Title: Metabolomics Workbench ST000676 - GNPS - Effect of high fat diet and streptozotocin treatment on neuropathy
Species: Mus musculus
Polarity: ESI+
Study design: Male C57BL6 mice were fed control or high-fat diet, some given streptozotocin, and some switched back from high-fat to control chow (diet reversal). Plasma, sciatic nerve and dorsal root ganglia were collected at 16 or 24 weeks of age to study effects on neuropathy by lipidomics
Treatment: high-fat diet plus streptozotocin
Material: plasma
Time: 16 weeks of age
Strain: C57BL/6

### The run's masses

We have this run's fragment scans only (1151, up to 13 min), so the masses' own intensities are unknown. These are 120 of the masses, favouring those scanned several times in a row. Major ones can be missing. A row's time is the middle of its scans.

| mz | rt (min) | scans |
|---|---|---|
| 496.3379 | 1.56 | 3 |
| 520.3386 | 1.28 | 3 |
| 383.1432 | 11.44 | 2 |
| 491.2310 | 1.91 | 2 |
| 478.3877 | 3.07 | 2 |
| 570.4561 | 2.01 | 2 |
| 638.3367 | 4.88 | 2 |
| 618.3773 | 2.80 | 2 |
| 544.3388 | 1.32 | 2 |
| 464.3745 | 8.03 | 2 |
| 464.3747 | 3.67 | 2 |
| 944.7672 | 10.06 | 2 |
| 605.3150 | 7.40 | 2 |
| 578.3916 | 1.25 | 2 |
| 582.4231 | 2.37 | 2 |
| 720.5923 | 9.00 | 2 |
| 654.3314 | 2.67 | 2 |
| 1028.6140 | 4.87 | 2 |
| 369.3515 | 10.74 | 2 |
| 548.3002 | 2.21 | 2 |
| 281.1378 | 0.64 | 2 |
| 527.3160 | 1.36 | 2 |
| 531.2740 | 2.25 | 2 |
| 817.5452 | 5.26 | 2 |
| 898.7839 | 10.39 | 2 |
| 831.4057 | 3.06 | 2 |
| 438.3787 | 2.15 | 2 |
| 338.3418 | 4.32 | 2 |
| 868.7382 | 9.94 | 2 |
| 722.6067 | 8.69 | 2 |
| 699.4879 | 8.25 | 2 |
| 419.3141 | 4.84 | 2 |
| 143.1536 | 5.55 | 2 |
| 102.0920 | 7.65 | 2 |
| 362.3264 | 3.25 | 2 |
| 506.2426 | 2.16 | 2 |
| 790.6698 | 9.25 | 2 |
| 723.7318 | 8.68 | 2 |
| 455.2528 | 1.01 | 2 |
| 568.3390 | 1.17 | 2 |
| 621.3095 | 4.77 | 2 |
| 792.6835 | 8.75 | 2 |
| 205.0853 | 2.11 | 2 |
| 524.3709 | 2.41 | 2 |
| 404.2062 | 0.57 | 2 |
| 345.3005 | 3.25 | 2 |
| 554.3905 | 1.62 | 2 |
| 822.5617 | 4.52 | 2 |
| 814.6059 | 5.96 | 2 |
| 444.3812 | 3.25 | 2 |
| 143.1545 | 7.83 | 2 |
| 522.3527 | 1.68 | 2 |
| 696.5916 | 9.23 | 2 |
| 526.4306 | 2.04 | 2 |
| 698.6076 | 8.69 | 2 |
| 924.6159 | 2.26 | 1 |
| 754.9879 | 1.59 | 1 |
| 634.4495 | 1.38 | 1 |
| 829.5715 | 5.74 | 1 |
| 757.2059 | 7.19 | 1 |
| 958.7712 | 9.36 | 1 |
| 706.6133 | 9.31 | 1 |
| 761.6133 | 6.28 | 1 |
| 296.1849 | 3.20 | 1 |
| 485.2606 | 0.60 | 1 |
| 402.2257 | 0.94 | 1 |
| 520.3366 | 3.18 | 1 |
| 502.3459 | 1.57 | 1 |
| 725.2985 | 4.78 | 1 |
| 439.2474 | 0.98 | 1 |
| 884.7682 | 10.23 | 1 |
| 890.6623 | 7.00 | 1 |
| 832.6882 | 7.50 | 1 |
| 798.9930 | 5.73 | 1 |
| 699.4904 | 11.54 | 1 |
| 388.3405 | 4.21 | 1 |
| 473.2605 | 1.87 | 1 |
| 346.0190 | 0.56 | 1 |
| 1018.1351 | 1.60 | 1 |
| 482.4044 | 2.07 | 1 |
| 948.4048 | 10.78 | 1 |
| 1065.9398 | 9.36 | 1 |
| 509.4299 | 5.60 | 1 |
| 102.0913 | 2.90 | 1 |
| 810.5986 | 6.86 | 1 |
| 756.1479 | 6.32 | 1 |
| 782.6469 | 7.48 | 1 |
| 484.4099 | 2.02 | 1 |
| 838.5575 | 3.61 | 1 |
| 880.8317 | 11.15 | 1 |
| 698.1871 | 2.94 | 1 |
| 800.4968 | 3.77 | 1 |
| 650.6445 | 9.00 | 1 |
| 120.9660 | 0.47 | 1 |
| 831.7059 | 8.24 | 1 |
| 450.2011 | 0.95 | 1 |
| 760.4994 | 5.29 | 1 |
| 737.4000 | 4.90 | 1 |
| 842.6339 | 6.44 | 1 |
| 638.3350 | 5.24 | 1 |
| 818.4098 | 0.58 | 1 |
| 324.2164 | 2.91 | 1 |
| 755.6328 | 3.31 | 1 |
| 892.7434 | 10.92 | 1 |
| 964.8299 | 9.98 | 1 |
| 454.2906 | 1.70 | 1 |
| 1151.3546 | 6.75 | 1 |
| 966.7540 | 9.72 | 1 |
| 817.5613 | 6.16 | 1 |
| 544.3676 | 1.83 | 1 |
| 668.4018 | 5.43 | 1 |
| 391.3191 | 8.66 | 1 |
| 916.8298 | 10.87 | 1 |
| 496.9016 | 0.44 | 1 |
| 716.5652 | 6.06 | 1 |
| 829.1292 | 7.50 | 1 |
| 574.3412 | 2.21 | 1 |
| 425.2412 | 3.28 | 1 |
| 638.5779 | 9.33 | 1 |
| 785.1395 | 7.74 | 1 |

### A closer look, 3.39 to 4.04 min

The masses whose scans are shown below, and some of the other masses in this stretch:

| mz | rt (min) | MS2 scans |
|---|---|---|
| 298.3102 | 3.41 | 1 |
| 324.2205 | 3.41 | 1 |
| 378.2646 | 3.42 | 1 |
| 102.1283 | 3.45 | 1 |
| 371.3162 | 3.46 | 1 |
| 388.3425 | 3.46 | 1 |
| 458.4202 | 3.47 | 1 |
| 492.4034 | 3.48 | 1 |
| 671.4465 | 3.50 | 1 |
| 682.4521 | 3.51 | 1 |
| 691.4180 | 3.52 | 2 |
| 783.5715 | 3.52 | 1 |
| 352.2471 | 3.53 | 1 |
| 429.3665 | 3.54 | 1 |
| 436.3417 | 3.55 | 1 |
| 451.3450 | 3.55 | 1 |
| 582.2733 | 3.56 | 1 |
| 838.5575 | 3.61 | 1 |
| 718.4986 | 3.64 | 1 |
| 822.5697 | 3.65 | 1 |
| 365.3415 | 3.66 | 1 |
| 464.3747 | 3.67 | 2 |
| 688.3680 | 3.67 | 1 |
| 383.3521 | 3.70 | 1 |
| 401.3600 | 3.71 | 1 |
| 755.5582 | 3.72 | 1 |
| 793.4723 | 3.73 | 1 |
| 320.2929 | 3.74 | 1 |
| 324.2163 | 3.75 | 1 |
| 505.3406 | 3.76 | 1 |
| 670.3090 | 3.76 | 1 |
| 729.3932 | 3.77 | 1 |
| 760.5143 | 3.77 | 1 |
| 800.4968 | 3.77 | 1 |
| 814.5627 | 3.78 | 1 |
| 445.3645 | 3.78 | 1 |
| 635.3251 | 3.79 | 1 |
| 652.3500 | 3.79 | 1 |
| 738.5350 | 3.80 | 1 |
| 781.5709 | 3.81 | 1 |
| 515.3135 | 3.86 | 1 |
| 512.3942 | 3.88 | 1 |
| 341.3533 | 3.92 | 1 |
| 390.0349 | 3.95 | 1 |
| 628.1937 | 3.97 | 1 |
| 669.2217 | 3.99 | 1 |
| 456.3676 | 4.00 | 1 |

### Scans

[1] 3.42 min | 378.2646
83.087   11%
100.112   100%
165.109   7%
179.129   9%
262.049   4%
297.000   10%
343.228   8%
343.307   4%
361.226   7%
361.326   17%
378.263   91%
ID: Ion formula probably C22H36NO4+.
Fragment ions: 83.087 C6H11+; 100.112 C6H14N+; 179.129 C8H19O4+ (C14H17N lost); 343.228 C22H31O3+ (H2O + NH3 lost); 378.263 C22H36NO4+ (precursor)
Possible structures for C22H35NO4 [M+H]+ (probability): CCCCCCCCOC(=O)c1ccccc1C(=O)OCCN(CC)CC 16%; not listed 84%

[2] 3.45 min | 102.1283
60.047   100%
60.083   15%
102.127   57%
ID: Ion formula probably C6H16N+.

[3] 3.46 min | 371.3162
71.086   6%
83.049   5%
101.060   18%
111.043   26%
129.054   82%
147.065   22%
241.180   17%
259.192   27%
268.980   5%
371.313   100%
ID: [M+H]+ of Di(2-ethylhexyl) adipate (C22H42O4); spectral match. CCCCC(CC)COC(=O)CCCCC(=O)OCC(CC)CCCC. Belongs to Fatty Acyls.
Fragment ions: 71.086 C5H11+; 83.049 C5H7O+; 101.060 C5H9O2+; 111.043 C6H7O2+; 129.054 C6H9O3+; 147.065 C6H11O4+; 241.180 C14H25O3+ from *C(=O)CCCCC(=O)OCC(CC)CCCC; 259.192 C14H27O4+ from *OC(=O)CCCCC(=O)OCC(CC)CCCC; 371.313 C22H43O4+ (precursor)

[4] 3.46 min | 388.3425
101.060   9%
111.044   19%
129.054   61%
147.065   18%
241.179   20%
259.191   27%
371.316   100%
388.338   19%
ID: Elutes with scan 3, and the two masses fit one molecule, C22H42O4, as [M+H]+ there and [M+NH4]+ here. That would make the ion C22H46NO4+.
Fragment ions: 101.060 C5H9O2+; 111.044 C6H7O2+; 129.054 C6H9O3+; 147.065 C6H11O4+; 259.191 C14H27O4+ (C8H19N lost); 371.316 C22H43O4+ (NH3 lost); 388.338 C22H46NO4+ (precursor)

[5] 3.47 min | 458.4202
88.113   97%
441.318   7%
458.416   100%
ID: By mass alone: 88.113 C5H14N+. Tentative formulas, best first: C27H56NO4+, score 0.81. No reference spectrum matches.

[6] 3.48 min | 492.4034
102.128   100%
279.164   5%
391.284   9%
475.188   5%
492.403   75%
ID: Ion formula probably C30H54NO4+.
Fragment ions: 391.284 C24H39O4+ (C6H15N lost); 492.403 C30H54NO4+ (precursor)

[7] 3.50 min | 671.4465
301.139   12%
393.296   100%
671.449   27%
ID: Ion formula probably C38H64NaO8+.
Fragment ions: 301.139 C16H22NaO4+; 393.296 C22H42NaO4+; 671.449 C38H64NaO8+ (precursor)

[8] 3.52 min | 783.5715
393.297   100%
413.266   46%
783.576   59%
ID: Ion C46H80NaO8+, likely [M+Na]+ of C46H80O8; structure open. A better scan would help confirm this.
Fragment ions: 393.297 C22H42NaO4+; 783.576 C46H80NaO8+ (precursor)

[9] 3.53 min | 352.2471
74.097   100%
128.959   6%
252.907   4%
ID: The ion is C20H34NO4+. A better scan would help confirm this.
Fragment ions: 74.097 C4H12N+

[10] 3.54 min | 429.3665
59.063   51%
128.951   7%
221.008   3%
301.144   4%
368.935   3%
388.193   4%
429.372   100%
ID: Ion formula probably C24H49N2O4+. This ion alone may not settle the call.

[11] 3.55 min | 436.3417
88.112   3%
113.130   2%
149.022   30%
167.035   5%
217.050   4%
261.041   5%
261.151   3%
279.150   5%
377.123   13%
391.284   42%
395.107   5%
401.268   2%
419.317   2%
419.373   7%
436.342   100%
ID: Ion formula probably C26H46NO4+. A better scan would help confirm this.
Fragment ions: 149.022 C8H5O3+; 167.035 C8H7O4+; 391.284 C24H39O4+ (C2H7N lost); 419.317 C26H43O4+ (NH3 lost); 436.342 C26H46NO4+ (precursor)
Possible structures for C26H42O4 [M+NH4]+ (probability): Dinonyl phthalate, CCCCCCCCCOC(=O)c1ccccc1C(=O)OCCCCCCCCC 8%; 2-octadecoxycarbonylbenzoic acid, CCCCCCCCCCCCCCCCCCOC(=O)c1ccccc1C(=O)O 6%; Octyl decyl phthalate, CCCCCCCCCCOC(=O)c1ccccc1C(=O)OCCCCCCCC 4%; not listed 82%

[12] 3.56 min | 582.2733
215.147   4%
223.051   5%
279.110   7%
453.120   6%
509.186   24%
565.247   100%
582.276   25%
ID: Ion formula probably C29H46NO7P2+.
Fragment ions: 453.120 C21H27O7P2+ (C8H19N lost); 509.186 C25H35O7P2+ (C4H11N lost); 565.247 C29H43O7P2+ (NH3 lost); 582.276 C29H46NO7P2+ (precursor)

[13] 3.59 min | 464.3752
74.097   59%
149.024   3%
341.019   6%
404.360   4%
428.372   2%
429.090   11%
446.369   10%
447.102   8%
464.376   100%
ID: Ion formula probably C28H50NO4+. A better scan would help confirm this.
Fragment ions: 74.097 C4H12N+; 149.024 C8H5O3+; 464.376 C28H50NO4+ (precursor)

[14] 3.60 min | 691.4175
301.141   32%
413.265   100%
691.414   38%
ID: The ion is C40H60NaO8+. A better scan would help confirm this.
Fragment ions: 301.141 C16H22NaO4+; 413.265 C24H38NaO4+; 691.414 C40H60NaO8+ (precursor)

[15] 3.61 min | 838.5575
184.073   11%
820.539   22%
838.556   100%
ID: Ion formula probably C46H81NO10P+. A better scan would help confirm this.

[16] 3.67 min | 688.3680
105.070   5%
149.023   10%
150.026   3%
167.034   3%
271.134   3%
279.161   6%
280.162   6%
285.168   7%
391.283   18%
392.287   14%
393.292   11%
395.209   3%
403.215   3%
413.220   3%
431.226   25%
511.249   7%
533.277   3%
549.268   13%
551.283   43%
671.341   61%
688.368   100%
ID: Mass differences fit NH3 to 671.341. By mass alone: 105.070 C8H9+. No confident formula. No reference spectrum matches.

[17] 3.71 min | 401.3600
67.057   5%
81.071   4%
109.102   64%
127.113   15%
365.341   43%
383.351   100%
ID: Ion C24H49O4+, likely [M+H]+ of C24H48O4; structure open. Likely class: Fatty Acyls.
Fragment ions: 81.071 C6H9+; 109.102 C8H13+; 127.113 C8H15O+; 365.341 C24H45O2+ (2 H2O lost); 383.351 C24H47O3+ (H2O lost)

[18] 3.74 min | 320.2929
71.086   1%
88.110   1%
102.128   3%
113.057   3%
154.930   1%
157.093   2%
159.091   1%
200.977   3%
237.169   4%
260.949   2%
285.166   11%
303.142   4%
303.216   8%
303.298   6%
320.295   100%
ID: By mass alone: 102.128 C6H16N+, 71.086 C5H11+. No confident formula. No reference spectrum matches.

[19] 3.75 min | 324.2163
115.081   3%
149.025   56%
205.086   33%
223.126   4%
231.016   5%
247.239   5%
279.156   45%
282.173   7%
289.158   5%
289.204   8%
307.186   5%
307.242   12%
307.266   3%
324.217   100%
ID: Ion formula probably C18H30NO4+. A better scan would help confirm this.

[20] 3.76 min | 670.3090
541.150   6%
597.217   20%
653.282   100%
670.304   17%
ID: Mass differences fit NH3 to 653.282. Tentative formulas, best first: C36H45N3NaO8+, score 0.28; C36H43F3N3O6+, score 0.11. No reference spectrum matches.

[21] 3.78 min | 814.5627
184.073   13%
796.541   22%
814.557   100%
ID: Ion formula probably C44H81NO10P+.

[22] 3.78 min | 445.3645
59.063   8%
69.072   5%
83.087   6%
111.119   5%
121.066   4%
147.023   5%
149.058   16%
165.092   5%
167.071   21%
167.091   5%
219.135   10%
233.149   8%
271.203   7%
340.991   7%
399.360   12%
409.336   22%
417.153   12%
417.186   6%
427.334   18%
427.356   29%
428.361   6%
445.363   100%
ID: Mass differences fit H2O to 427.356, CH2O2 to 399.360. By mass alone: 121.066 C8H9O+. No confident formula. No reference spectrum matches.

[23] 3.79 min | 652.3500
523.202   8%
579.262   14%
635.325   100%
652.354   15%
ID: Ion formula probably C34H56NO7P2+.
Fragment ions: 523.202 C26H37O7P2+ (C8H19N lost); 579.262 C30H45O7P2+ (C4H11N lost); 635.325 C34H53O7P2+ (NH3 lost); 652.354 C34H56NO7P2+ (precursor)

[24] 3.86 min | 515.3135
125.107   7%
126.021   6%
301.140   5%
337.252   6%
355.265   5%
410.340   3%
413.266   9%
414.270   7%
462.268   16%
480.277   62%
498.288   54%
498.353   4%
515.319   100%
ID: Ion formula probably C26H47N2O6S+. Likely class: Steroids and steroid derivatives.
Fragment ions: 125.107 C7H13N2+; 301.140 C13H21N2O6+; 462.268 C26H40NO4S+ (2 H2O + NH3 lost); 480.277 C26H42NO5S+ (H2O + NH3 lost); 498.288 C26H44NO6S+ (NH3 lost); 515.319 C26H47N2O6S+ (precursor)

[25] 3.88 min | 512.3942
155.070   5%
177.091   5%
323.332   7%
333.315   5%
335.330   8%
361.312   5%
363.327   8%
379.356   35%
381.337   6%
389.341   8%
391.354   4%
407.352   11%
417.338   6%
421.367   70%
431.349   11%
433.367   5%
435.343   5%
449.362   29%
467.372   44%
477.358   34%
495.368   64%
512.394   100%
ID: Ion C29H54NO6+, likely [M+NH4]+ of C29H50O6; structure open.
Fragment ions: 155.070 C8H11O3+; 177.091 C11H13O2+; 323.332 C22H43O+ (C7H11NO5 lost); 333.315 C23H41O+ (C6H13NO5 lost); 335.330 C23H43O+ (C6H11NO5 lost); 361.312 C24H41O2+ (C5H13NO4 lost); 363.327 C24H43O2+ (C5H11NO4 lost); 379.356 C25H47O2+ (C4H7NO4 lost); 381.337 C24H45O3+ (C5H9NO3 lost); 389.341 C26H45O2+ (C3H9NO4 lost); 391.354 C26H47O2+ (C3H7NO4 lost); 407.352 C26H47O3+ (C3H7NO3 lost); 417.338 C27H45O3+; 421.367 C27H49O3+ (C2H5NO3 lost); 431.349 C28H47O3+; 433.367 C28H49O3+ (CH5NO3 lost); 449.362 C28H49O4+ (CH5NO2 lost); 467.372 C28H51O5+ (CH3NO lost); 477.358 C29H49O5+ (H2O + NH3 lost); 495.368 C29H51O6+ (NH3 lost); 512.394 C29H54NO6+ (precursor)

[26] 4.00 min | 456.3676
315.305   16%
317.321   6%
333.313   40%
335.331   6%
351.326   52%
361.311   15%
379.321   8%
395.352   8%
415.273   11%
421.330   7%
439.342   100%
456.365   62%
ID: The ion is C26H50NO5+. Likely class: Fatty Acyls.
Fragment ions: 315.305 C23H39+; 317.321 C23H41+ (C3H9NO5 lost); 333.313 C23H41O+ (C3H9NO4 lost); 335.331 C23H43O+ (C3H7NO4 lost); 351.326 C23H43O2+ (C3H7NO3 lost); 361.311 C24H41O2+; 379.321 C24H43O3+ (C2H7NO2 lost); 395.352 C25H47O3+ (CH3NO2 lost); 421.330 C26H45O4+ (H2O + NH3 lost); 439.342 C26H47O5+ (NH3 lost); 456.365 C26H50NO5+ (precursor)

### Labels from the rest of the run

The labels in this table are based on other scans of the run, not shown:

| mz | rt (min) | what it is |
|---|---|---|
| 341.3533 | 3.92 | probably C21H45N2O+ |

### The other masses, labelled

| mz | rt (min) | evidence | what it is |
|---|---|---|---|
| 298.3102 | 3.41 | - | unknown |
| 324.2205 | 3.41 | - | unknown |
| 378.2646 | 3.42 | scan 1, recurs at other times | tentatively C22H36NO4+ (perhaps background, or a peak's tail) |
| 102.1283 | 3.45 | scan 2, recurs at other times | tentatively C6H16N+ (perhaps background, or a peak's tail) |
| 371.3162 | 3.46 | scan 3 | putatively Di(2-ethylhexyl) adipate, C22H42O4 [M+H]+, usually a lab contaminant |
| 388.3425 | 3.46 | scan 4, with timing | probably [M+NH4]+ of the molecule that gives 371.3162 (putatively Di(2-ethylhexyl) adipate), usually a lab contaminant |
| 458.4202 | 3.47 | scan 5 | unknown |
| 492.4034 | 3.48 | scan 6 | tentatively C30H54NO4+ |
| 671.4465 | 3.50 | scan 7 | tentatively C38H64NaO8+ |
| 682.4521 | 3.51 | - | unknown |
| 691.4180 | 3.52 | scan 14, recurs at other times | probably C40H60NaO8+ (perhaps background, or a peak's tail) |
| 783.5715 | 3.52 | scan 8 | probably C46H80O8 [M+Na]+ |
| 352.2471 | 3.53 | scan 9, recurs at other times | probably C20H34NO4+ (perhaps background, or a peak's tail) |
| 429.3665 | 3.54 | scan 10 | tentatively C24H49N2O4+ |
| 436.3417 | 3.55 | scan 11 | tentatively C26H46NO4+ |
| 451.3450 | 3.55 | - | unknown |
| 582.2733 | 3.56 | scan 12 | tentatively C29H46NO7P2+ |
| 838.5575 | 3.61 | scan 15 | tentatively C46H81NO10P+ |
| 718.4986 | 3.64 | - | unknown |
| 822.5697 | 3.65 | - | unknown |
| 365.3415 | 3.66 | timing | probably [M+H-2H2O]+ of the molecule that gives 401.3600 (C24H48O4) |
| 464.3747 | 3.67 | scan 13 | tentatively C28H50NO4+ |
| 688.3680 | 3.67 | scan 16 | unknown |
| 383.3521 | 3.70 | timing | probably [M+H-H2O]+ of the molecule that gives 401.3600 (C24H48O4) |
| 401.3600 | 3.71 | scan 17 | probably C24H48O4 [M+H]+ |
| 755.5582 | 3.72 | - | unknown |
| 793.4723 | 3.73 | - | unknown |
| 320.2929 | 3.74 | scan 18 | unknown |
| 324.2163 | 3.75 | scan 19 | tentatively C18H30NO4+ |
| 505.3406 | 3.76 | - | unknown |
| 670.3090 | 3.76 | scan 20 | unknown |
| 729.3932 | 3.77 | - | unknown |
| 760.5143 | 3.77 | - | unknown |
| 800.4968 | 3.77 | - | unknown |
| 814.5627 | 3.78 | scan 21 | tentatively C44H81NO10P+ |
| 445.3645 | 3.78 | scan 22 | unknown |
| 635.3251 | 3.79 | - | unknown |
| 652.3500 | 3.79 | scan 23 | tentatively C34H56NO7P2+ |
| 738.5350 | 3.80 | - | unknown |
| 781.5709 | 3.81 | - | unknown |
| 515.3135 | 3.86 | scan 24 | tentatively C26H47N2O6S+ |
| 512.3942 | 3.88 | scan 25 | probably C29H50O6 [M+NH4]+ |
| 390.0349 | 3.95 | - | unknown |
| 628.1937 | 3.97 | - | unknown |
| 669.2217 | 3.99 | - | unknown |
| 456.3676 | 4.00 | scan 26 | C26H50NO5+ |

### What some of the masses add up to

- At 3.46 min, 2 masses probably come from one molecule, putatively Di(2-ethylhexyl) adipate (C22H42O4), usually a lab contaminant: 371.3162 [M+H]+ and 388.3425 [M+NH4]+.
- At 3.71 min, 3 masses probably come from one molecule, C24H48O4: 401.3600 [M+H]+, 383.3521 [M+H-H2O]+ and 365.3415 [M+H-2H2O]+.